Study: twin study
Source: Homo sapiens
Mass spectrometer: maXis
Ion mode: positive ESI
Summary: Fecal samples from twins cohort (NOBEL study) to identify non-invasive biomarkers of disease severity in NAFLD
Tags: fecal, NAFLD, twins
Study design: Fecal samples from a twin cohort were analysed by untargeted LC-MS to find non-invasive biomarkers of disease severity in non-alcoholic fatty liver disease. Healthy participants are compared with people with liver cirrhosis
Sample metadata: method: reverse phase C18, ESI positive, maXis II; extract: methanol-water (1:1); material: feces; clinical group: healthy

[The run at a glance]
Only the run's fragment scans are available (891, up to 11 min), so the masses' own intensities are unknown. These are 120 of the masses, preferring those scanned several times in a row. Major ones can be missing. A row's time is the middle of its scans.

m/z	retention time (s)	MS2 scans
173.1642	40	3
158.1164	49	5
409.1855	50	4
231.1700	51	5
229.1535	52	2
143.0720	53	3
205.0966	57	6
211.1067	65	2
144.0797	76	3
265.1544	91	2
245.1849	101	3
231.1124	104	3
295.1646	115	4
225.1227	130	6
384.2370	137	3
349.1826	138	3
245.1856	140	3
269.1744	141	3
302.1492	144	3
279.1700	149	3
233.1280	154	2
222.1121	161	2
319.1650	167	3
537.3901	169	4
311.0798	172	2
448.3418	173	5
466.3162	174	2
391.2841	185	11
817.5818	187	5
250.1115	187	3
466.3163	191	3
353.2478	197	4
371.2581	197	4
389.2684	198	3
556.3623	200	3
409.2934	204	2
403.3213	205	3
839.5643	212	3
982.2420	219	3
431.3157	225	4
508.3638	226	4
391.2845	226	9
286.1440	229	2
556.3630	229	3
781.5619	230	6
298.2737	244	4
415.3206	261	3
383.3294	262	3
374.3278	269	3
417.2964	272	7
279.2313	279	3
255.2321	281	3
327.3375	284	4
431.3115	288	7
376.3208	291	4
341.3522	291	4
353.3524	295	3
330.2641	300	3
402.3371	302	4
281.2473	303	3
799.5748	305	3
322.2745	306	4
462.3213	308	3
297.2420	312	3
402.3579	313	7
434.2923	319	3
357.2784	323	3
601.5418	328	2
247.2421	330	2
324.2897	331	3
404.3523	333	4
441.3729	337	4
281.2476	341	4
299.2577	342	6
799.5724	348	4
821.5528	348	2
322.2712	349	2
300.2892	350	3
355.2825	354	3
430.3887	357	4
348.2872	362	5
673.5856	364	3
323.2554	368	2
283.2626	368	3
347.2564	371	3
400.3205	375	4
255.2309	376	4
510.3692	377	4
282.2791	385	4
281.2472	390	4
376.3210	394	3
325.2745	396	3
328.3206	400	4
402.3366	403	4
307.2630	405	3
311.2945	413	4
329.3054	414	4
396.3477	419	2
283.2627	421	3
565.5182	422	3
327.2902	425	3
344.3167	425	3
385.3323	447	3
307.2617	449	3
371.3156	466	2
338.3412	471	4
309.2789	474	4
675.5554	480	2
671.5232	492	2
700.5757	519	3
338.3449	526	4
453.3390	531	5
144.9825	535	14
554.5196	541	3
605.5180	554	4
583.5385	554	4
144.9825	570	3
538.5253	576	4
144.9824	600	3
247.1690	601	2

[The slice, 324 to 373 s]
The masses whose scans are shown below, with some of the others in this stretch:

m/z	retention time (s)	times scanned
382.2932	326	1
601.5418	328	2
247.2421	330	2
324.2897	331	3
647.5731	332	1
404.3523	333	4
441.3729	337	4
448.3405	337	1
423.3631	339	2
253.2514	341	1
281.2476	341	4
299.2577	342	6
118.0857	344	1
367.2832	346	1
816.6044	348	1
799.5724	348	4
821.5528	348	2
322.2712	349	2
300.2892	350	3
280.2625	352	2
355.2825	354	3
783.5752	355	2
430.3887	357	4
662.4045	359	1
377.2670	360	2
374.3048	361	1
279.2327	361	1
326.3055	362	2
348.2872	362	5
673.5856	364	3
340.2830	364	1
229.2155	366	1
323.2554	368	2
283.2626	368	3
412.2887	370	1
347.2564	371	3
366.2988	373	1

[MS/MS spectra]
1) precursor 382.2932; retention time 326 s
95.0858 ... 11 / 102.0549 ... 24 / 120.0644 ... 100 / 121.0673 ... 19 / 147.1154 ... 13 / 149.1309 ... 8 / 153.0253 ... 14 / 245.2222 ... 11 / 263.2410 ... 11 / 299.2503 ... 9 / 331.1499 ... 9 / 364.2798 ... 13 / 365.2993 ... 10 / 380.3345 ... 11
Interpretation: The ion is C22H40NO4+. Confidence 0.99. Likely class: Carboxylic acids and derivatives.
Assigned peaks: m/z 364.2798 C22H38NO3+ (H2O lost); m/z 149.1309 C11H17+; m/z 147.1154 C11H15+; m/z 120.0644 C4H10NO3+; m/z 102.0549 C4H8NO2+; m/z 95.0858 C7H11+

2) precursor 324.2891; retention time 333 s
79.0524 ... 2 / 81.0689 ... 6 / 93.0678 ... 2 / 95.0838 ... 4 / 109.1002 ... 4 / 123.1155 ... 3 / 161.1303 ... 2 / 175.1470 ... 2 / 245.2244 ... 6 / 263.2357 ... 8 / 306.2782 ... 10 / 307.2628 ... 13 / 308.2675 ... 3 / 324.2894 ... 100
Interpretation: The ion is C20H38NO2+. Confidence 1.00.
Assigned peaks: m/z 324.2894 C20H38NO2+ precursor; m/z 307.2628 C20H35O2+ (NH3 lost); m/z 306.2782 C20H36NO+ (H2O lost); m/z 263.2357 C18H31O+ (C2H7NO lost); m/z 245.2244 C18H29+; m/z 175.1470 C13H19+; m/z 161.1303 C12H17+; m/z 123.1155 C9H15+; m/z 109.1002 C8H13+; m/z 95.0838 C7H11+; m/z 81.0689 C6H9+

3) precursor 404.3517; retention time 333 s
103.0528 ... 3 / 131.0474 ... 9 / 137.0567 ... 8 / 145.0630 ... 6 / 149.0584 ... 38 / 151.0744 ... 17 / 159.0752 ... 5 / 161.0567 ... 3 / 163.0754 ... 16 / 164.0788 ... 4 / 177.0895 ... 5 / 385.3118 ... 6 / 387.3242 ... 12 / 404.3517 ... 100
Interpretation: The ion is C26H46NO2+. Confidence 1.00.
Assigned peaks: m/z 404.3517 C26H46NO2+ precursor; m/z 387.3242 C26H43O2+ (NH3 lost); m/z 177.0895 C11H13O2+; m/z 163.0754 C10H11O2+; m/z 151.0744 C9H11O2+; m/z 149.0584 C9H9O2+; m/z 145.0630 C10H9O+; m/z 131.0474 C9H7O+; m/z 103.0528 C8H7+

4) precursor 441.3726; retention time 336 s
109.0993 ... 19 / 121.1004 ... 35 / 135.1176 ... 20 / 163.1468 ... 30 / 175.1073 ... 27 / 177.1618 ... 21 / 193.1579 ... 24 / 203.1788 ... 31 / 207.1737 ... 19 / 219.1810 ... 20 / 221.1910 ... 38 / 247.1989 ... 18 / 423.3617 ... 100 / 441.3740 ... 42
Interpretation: The ion is C30H49O2+. Confidence 1.00.
Assigned peaks: m/z 441.3740 C30H49O2+ precursor; m/z 423.3617 C30H47O+ (H2O lost); m/z 207.1737 C14H23O+; m/z 203.1788 C15H23+; m/z 193.1579 C13H21O+; m/z 177.1618 C13H21+; m/z 163.1468 C12H19+; m/z 121.1004 C9H13+

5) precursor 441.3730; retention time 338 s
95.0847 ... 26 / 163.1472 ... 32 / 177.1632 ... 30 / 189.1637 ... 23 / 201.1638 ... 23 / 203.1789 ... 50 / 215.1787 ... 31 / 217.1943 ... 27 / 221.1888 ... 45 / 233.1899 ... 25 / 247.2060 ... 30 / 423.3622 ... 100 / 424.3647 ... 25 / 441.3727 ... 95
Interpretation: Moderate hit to Soyaspongenol C, CC1(C)C=CC2(C)CCC3(C)C(=CCC4C5(C)CCC(O)C(C)(CO)C5CCC43C)C2C1; C30H48O2 as [M+H]+. The formula is firmer than the structure. (Lipids and lipid-like molecules > Prenol lipids).
Assigned peaks: m/z 441.3727 C30H49O2+ precursor; m/z 423.3622 C30H47O+ (H2O lost); m/z 247.2060 C17H27O+; m/z 233.1899 C16H25O+; m/z 221.1888 C15H25O+; m/z 217.1943 C16H25+; m/z 215.1787 C16H23+; m/z 203.1789 C15H23+; m/z 201.1638 C15H21+; m/z 189.1637 C14H21+; m/z 177.1632 C13H21+; m/z 163.1472 C12H19+; m/z 95.0847 C7H11+

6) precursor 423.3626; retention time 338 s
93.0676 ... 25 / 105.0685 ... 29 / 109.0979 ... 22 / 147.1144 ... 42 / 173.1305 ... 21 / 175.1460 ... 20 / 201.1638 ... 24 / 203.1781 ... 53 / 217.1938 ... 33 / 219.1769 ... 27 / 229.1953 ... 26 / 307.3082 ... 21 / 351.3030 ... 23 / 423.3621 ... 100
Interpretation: Appears at about the same time as scan 5, and together they fit one molecule, C30H48O2, as [M+H]+ there and [M+H-H2O]+ here. So this ion is probably C30H47O+.

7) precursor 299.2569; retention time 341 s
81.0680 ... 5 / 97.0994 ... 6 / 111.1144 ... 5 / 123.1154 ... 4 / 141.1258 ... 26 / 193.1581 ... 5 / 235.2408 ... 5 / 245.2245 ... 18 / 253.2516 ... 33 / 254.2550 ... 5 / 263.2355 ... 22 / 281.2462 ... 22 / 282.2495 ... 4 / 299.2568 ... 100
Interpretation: The ion is C18H35O3+. Confidence 1.00. Likely class: Fatty Acyls.
Assigned peaks: m/z 299.2568 C18H35O3+ precursor; m/z 281.2462 C18H33O2+ (H2O lost); m/z 263.2355 C18H31O+ (2 H2O lost); m/z 253.2516 C17H33O+ (CH2O2 lost); m/z 245.2245 C18H29+ (3 H2O lost); m/z 235.2408 C17H31+ (CH2O2 + H2O lost); m/z 141.1258 C9H17O+; m/z 123.1154 C9H15+; m/z 97.0994 C7H13+

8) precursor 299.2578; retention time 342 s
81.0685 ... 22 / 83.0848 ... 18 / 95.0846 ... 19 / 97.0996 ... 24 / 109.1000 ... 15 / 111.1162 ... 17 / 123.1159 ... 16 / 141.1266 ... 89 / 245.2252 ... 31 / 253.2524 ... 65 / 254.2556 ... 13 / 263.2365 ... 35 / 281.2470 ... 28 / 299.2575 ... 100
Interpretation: The ion is C18H35O3+. Confidence 1.00.
Assigned peaks: m/z 299.2575 C18H35O3+ precursor; m/z 281.2470 C18H33O2+ (H2O lost); m/z 263.2365 C18H31O+ (2 H2O lost); m/z 253.2524 C17H33O+ (CH2O2 lost); m/z 245.2252 C18H29+ (3 H2O lost); m/z 141.1266 C9H17O+; m/z 123.1159 C9H15+; m/z 111.1162 C8H15+; m/z 109.1000 C8H13+; m/z 97.0996 C7H13+; m/z 95.0846 C7H11+; m/z 83.0848 C6H11+; m/z 81.0685 C6H9+

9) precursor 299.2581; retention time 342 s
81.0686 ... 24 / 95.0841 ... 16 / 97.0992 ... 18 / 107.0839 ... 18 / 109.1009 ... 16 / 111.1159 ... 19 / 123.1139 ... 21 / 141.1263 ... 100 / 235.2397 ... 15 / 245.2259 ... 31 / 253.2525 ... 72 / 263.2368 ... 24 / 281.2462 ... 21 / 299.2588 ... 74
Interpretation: The ion is C18H35O3+. Confidence 1.00.
Assigned peaks: m/z 299.2588 C18H35O3+ precursor; m/z 281.2462 C18H33O2+ (H2O lost); m/z 263.2368 C18H31O+ (2 H2O lost); m/z 253.2525 C17H33O+ (CH2O2 lost); m/z 245.2259 C18H29+ (3 H2O lost); m/z 235.2397 C17H31+ (CH2O2 + H2O lost); m/z 141.1263 C9H17O+; m/z 111.1159 C8H15+; m/z 109.1009 C8H13+; m/z 107.0839 C8H11+; m/z 95.0841 C7H11+; m/z 81.0686 C6H9+

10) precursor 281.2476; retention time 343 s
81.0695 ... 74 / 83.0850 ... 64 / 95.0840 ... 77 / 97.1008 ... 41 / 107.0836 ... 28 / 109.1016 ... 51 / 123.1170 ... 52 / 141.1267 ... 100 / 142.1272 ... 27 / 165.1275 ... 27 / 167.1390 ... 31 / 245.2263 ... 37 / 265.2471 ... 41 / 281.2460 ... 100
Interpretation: The ion is C18H33O2+. Confidence 1.00.
Assigned peaks: m/z 281.2460 C18H33O2+ precursor; m/z 245.2263 C18H29+ (2 H2O lost); m/z 165.1275 C11H17O+; m/z 141.1267 C9H17O+; m/z 123.1170 C9H15+; m/z 109.1016 C8H13+; m/z 97.1008 C7H13+; m/z 95.0840 C7H11+; m/z 83.0850 C6H11+; m/z 81.0695 C6H9+

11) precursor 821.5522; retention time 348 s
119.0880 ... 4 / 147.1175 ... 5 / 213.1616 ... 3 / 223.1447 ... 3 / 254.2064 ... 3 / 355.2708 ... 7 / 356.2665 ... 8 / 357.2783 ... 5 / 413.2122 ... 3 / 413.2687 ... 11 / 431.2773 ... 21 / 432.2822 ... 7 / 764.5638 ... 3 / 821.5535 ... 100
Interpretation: C48H78NaO9+; most likely C48H78O9 as [M+Na]+. No structure assigned. Another ion of the same compound would help confirm this. Confidence 0.82.
Assigned peaks: m/z 821.5535 C48H78NaO9+ precursor; m/z 413.2687 C26H37O4+; m/z 357.2783 C24H37O2+

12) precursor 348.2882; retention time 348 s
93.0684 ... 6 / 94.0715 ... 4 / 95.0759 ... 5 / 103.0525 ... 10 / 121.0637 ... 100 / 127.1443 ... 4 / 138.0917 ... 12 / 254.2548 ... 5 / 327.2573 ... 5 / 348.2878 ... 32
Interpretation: The ion is C22H38NO2+. Confidence 1.00. Likely class: Phenols.
Assigned peaks: m/z 348.2878 C22H38NO2+ precursor; m/z 138.0917 C8H12NO+; m/z 121.0637 C8H9O+; m/z 103.0525 C8H7+; m/z 93.0684 C7H9+

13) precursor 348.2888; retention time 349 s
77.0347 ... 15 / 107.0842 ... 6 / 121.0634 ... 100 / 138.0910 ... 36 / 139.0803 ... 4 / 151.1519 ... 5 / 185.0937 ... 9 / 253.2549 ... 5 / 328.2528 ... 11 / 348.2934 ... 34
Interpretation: The ion is C22H38NO2+. Confidence 0.96. Likely class: Phenols.
Assigned peaks: m/z 185.0937 C13H13O+; m/z 138.0910 C8H12NO+; m/z 121.0634 C8H9O+; m/z 107.0842 C8H11+

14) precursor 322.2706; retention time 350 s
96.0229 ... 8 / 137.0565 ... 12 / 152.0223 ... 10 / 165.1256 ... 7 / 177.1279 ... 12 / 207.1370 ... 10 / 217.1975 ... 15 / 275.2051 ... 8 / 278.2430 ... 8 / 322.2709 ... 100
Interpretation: The ion is C18H37NNaO2+. Another ion of the same compound would help confirm this.

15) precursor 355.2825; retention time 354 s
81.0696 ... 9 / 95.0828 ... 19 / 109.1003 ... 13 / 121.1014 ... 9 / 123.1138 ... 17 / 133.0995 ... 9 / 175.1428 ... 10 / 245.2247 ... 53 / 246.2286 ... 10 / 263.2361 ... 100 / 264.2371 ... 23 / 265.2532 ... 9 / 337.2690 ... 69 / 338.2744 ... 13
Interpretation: C21H39O4+; most likely C21H38O4 as [M+H]+. No structure assigned. Confidence 0.94.
Assigned peaks: m/z 337.2690 C21H37O3+ (H2O lost); m/z 263.2361 C18H31O+ (C3H8O3 lost); m/z 245.2247 C18H29+; m/z 133.0995 C10H13+; m/z 121.1014 C9H13+; m/z 109.1003 C8H13+; m/z 81.0696 C6H9+

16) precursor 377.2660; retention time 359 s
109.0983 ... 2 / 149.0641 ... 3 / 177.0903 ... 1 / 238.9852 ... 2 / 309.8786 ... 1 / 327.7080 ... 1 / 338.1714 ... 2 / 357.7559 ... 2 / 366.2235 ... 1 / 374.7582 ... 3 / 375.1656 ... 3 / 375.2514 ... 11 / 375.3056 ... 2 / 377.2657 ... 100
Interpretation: Tentative composition C23H37O4+. This scan alone may not settle the call.

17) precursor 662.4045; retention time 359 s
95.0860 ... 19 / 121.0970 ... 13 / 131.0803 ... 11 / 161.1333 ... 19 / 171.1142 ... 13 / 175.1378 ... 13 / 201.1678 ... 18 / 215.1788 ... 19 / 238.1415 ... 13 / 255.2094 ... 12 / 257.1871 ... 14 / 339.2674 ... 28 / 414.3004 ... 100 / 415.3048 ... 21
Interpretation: Small ions: 131.0803 C5H11N2O2+, 95.0860 C7H11+.

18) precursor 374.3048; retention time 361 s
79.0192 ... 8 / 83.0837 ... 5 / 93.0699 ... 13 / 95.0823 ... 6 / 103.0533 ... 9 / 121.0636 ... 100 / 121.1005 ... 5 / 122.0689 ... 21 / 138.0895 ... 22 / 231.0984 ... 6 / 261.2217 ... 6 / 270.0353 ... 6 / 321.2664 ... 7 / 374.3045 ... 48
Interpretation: C24H40NO2+; most likely C24H39NO2 as [M+H]+. No structure assigned. Confidence 0.94.
Assigned peaks: m/z 374.3045 C24H40NO2+ precursor; m/z 138.0895 C8H12NO+; m/z 121.1005 C9H13+; m/z 121.0636 C8H9O+; m/z 103.0533 C8H7+; m/z 93.0699 C7H9+

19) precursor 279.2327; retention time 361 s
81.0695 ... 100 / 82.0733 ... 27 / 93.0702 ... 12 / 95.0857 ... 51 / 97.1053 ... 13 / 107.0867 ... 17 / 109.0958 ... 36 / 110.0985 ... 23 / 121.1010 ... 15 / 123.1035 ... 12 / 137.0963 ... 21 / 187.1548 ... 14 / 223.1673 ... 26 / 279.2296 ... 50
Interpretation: C18H31O2+; most likely C18H30O2 as [M+H]+. No structure assigned. Confidence 0.88.
Assigned peaks: m/z 279.2296 C18H31O2+ precursor; m/z 223.1673 C14H23O2+ (C4H8 lost); m/z 137.0963 C9H13O+; m/z 121.1010 C9H13+; m/z 95.0857 C7H11+; m/z 93.0702 C7H9+; m/z 81.0695 C6H9+

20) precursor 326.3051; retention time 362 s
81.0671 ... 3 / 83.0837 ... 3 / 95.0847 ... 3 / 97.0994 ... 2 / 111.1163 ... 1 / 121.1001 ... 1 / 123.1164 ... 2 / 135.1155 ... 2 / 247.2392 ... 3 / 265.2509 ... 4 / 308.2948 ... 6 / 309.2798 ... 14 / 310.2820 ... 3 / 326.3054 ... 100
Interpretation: The ion is C20H40NO2+. Confidence 1.00. Likely class: Organonitrogen compounds.
Assigned peaks: m/z 326.3054 C20H40NO2+ precursor; m/z 308.2948 C20H38NO+ (H2O lost); m/z 265.2509 C18H33O+ (C2H7NO lost); m/z 247.2392 C18H31+; m/z 135.1155 C10H15+; m/z 123.1164 C9H15+; m/z 121.1001 C9H13+; m/z 111.1163 C8H15+; m/z 97.0994 C7H13+; m/z 95.0847 C7H11+

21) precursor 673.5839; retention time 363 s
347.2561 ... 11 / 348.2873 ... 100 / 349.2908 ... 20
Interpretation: The ion is C40H78N2NaO4+. Confidence 0.95.

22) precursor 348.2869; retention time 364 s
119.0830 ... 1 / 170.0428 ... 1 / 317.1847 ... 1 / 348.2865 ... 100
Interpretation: The ion is C20H39NNaO2+. Another ion of the same compound would help confirm this.

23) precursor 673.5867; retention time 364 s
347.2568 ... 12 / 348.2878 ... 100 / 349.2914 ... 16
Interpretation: The ion is C40H78N2NaO4+. Confidence 0.95.
Assigned peaks: m/z 348.2878 C22H38NO2+; m/z 347.2568 C22H35O3+

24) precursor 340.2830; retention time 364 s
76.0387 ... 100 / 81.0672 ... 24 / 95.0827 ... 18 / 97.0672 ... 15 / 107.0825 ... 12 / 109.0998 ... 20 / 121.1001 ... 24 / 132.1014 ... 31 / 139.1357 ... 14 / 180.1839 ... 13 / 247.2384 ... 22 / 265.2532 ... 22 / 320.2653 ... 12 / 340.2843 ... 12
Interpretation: Tentatively the lipid FA 18:1 amide of glycine (C20H37NO3, [M+H]+).

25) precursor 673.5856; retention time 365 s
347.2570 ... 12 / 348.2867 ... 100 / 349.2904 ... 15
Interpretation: The ion is C40H78N2NaO4+. Confidence 0.95.
Assigned peaks: m/z 347.2570 C22H35O3+

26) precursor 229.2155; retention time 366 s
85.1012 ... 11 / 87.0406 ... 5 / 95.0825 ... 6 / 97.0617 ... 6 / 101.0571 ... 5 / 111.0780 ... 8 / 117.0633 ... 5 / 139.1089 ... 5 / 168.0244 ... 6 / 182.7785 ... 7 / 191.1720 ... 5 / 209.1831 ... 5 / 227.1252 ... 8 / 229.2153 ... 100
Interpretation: C14H29O2+; most likely C14H28O2 as [M+H]+. No structure assigned.

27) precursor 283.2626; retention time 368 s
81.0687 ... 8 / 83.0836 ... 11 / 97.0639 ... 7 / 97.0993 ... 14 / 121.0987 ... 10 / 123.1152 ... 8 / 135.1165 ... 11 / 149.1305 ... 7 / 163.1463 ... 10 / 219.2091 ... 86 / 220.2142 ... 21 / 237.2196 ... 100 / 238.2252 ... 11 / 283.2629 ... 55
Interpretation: C18H35O2+; most likely C18H34O2 as [M+H]+. No structure assigned. Confidence 0.86. Likely class: Fatty Acyls.
Assigned peaks: m/z 283.2629 C18H35O2+ precursor; m/z 237.2196 C16H29O+ (C2H6O lost); m/z 219.2091 C16H27+; m/z 149.1305 C11H17+; m/z 135.1165 C10H15+; m/z 123.1152 C9H15+; m/z 97.0639 C6H9O+; m/z 81.0687 C6H9+

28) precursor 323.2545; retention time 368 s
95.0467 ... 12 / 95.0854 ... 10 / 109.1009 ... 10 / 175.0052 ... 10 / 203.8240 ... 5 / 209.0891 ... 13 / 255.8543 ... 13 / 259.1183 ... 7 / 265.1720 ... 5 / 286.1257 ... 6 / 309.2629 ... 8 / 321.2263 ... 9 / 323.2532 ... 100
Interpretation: The ion is C18H36NaO3+. Another ion of the same compound would help confirm this.

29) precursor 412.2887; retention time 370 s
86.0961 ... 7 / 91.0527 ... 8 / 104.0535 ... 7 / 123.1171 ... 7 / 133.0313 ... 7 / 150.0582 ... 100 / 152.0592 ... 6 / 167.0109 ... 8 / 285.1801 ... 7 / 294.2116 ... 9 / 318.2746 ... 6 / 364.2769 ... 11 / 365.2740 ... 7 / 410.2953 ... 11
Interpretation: C23H42NO3S+; most likely C23H41NO3S as [M+H]+. No structure assigned. Confidence 0.95. Likely class: Carboxylic acids and derivatives.
Assigned peaks: m/z 150.0582 C5H12NO2S+; m/z 133.0313 C5H9O2S+; m/z 123.1171 C9H15+; m/z 91.0527 C7H7+; m/z 86.0961 C5H12N+

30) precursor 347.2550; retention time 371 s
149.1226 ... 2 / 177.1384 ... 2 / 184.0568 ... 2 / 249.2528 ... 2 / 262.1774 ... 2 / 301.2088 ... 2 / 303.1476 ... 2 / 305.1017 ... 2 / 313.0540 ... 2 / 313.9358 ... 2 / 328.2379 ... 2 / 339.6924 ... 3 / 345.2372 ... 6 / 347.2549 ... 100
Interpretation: Tentative composition C22H35O3+. This scan alone may not settle the call.

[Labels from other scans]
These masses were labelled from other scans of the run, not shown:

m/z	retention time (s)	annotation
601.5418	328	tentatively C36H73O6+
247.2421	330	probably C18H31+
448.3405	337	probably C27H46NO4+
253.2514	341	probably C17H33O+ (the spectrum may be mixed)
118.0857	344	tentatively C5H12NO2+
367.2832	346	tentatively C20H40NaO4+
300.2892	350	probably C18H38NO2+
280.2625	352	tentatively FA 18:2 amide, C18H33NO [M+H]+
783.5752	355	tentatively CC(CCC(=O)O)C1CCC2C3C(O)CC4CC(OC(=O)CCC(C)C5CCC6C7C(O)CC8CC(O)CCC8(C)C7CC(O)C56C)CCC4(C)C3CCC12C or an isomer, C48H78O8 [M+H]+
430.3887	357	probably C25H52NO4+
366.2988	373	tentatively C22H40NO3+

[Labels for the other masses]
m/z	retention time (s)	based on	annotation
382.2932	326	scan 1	C22H40NO4+
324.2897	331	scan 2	C20H38NO2+
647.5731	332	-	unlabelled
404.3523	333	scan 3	C26H46NO2+
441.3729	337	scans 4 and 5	tentatively Soyaspongenol C or an isomer, C30H48O2 [M+H]+
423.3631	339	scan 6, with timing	probably [M+H-H2O]+ of the molecule that gives 441.3729 (tentatively Soyaspongenol C or an isomer)
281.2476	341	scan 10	C18H33O2+
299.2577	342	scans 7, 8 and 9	C18H35O3+
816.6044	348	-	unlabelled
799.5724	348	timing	probably [M+H]+ of the molecule that gives 821.5528 (C48H78O9)
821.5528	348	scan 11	probably C48H78O9 [M+Na]+
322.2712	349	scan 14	probably C18H37NNaO2+
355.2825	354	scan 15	probably C21H38O4 [M+H]+
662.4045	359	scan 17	unlabelled
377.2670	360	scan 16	tentatively C23H37O4+
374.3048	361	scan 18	probably C24H39NO2 [M+H]+
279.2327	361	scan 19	probably C18H30O2 [M+H]+
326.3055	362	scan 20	C20H40NO2+
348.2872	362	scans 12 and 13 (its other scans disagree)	C22H38NO2+
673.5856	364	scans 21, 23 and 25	C40H78N2NaO4+
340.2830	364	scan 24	tentatively FA 18:1 amide of glycine, C20H37NO3 [M+H]+
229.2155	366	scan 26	probably C14H28O2 [M+H]+
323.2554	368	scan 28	probably C18H36NaO3+
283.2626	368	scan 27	probably C18H34O2 [M+H]+
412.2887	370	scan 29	probably C23H41NO3S [M+H]+
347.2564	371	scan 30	tentatively C22H35O3+

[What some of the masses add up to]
- At 337 s, 2 masses probably come from one molecule, tentatively Soyaspongenol C or an isomer (C30H48O2): 441.3729 [M+H]+ and 423.3631 [M+H-H2O]+.
- At 348 s, 2 masses probably come from one molecule, C48H78O9: 821.5528 [M+Na]+ and 799.5724 [M+H]+.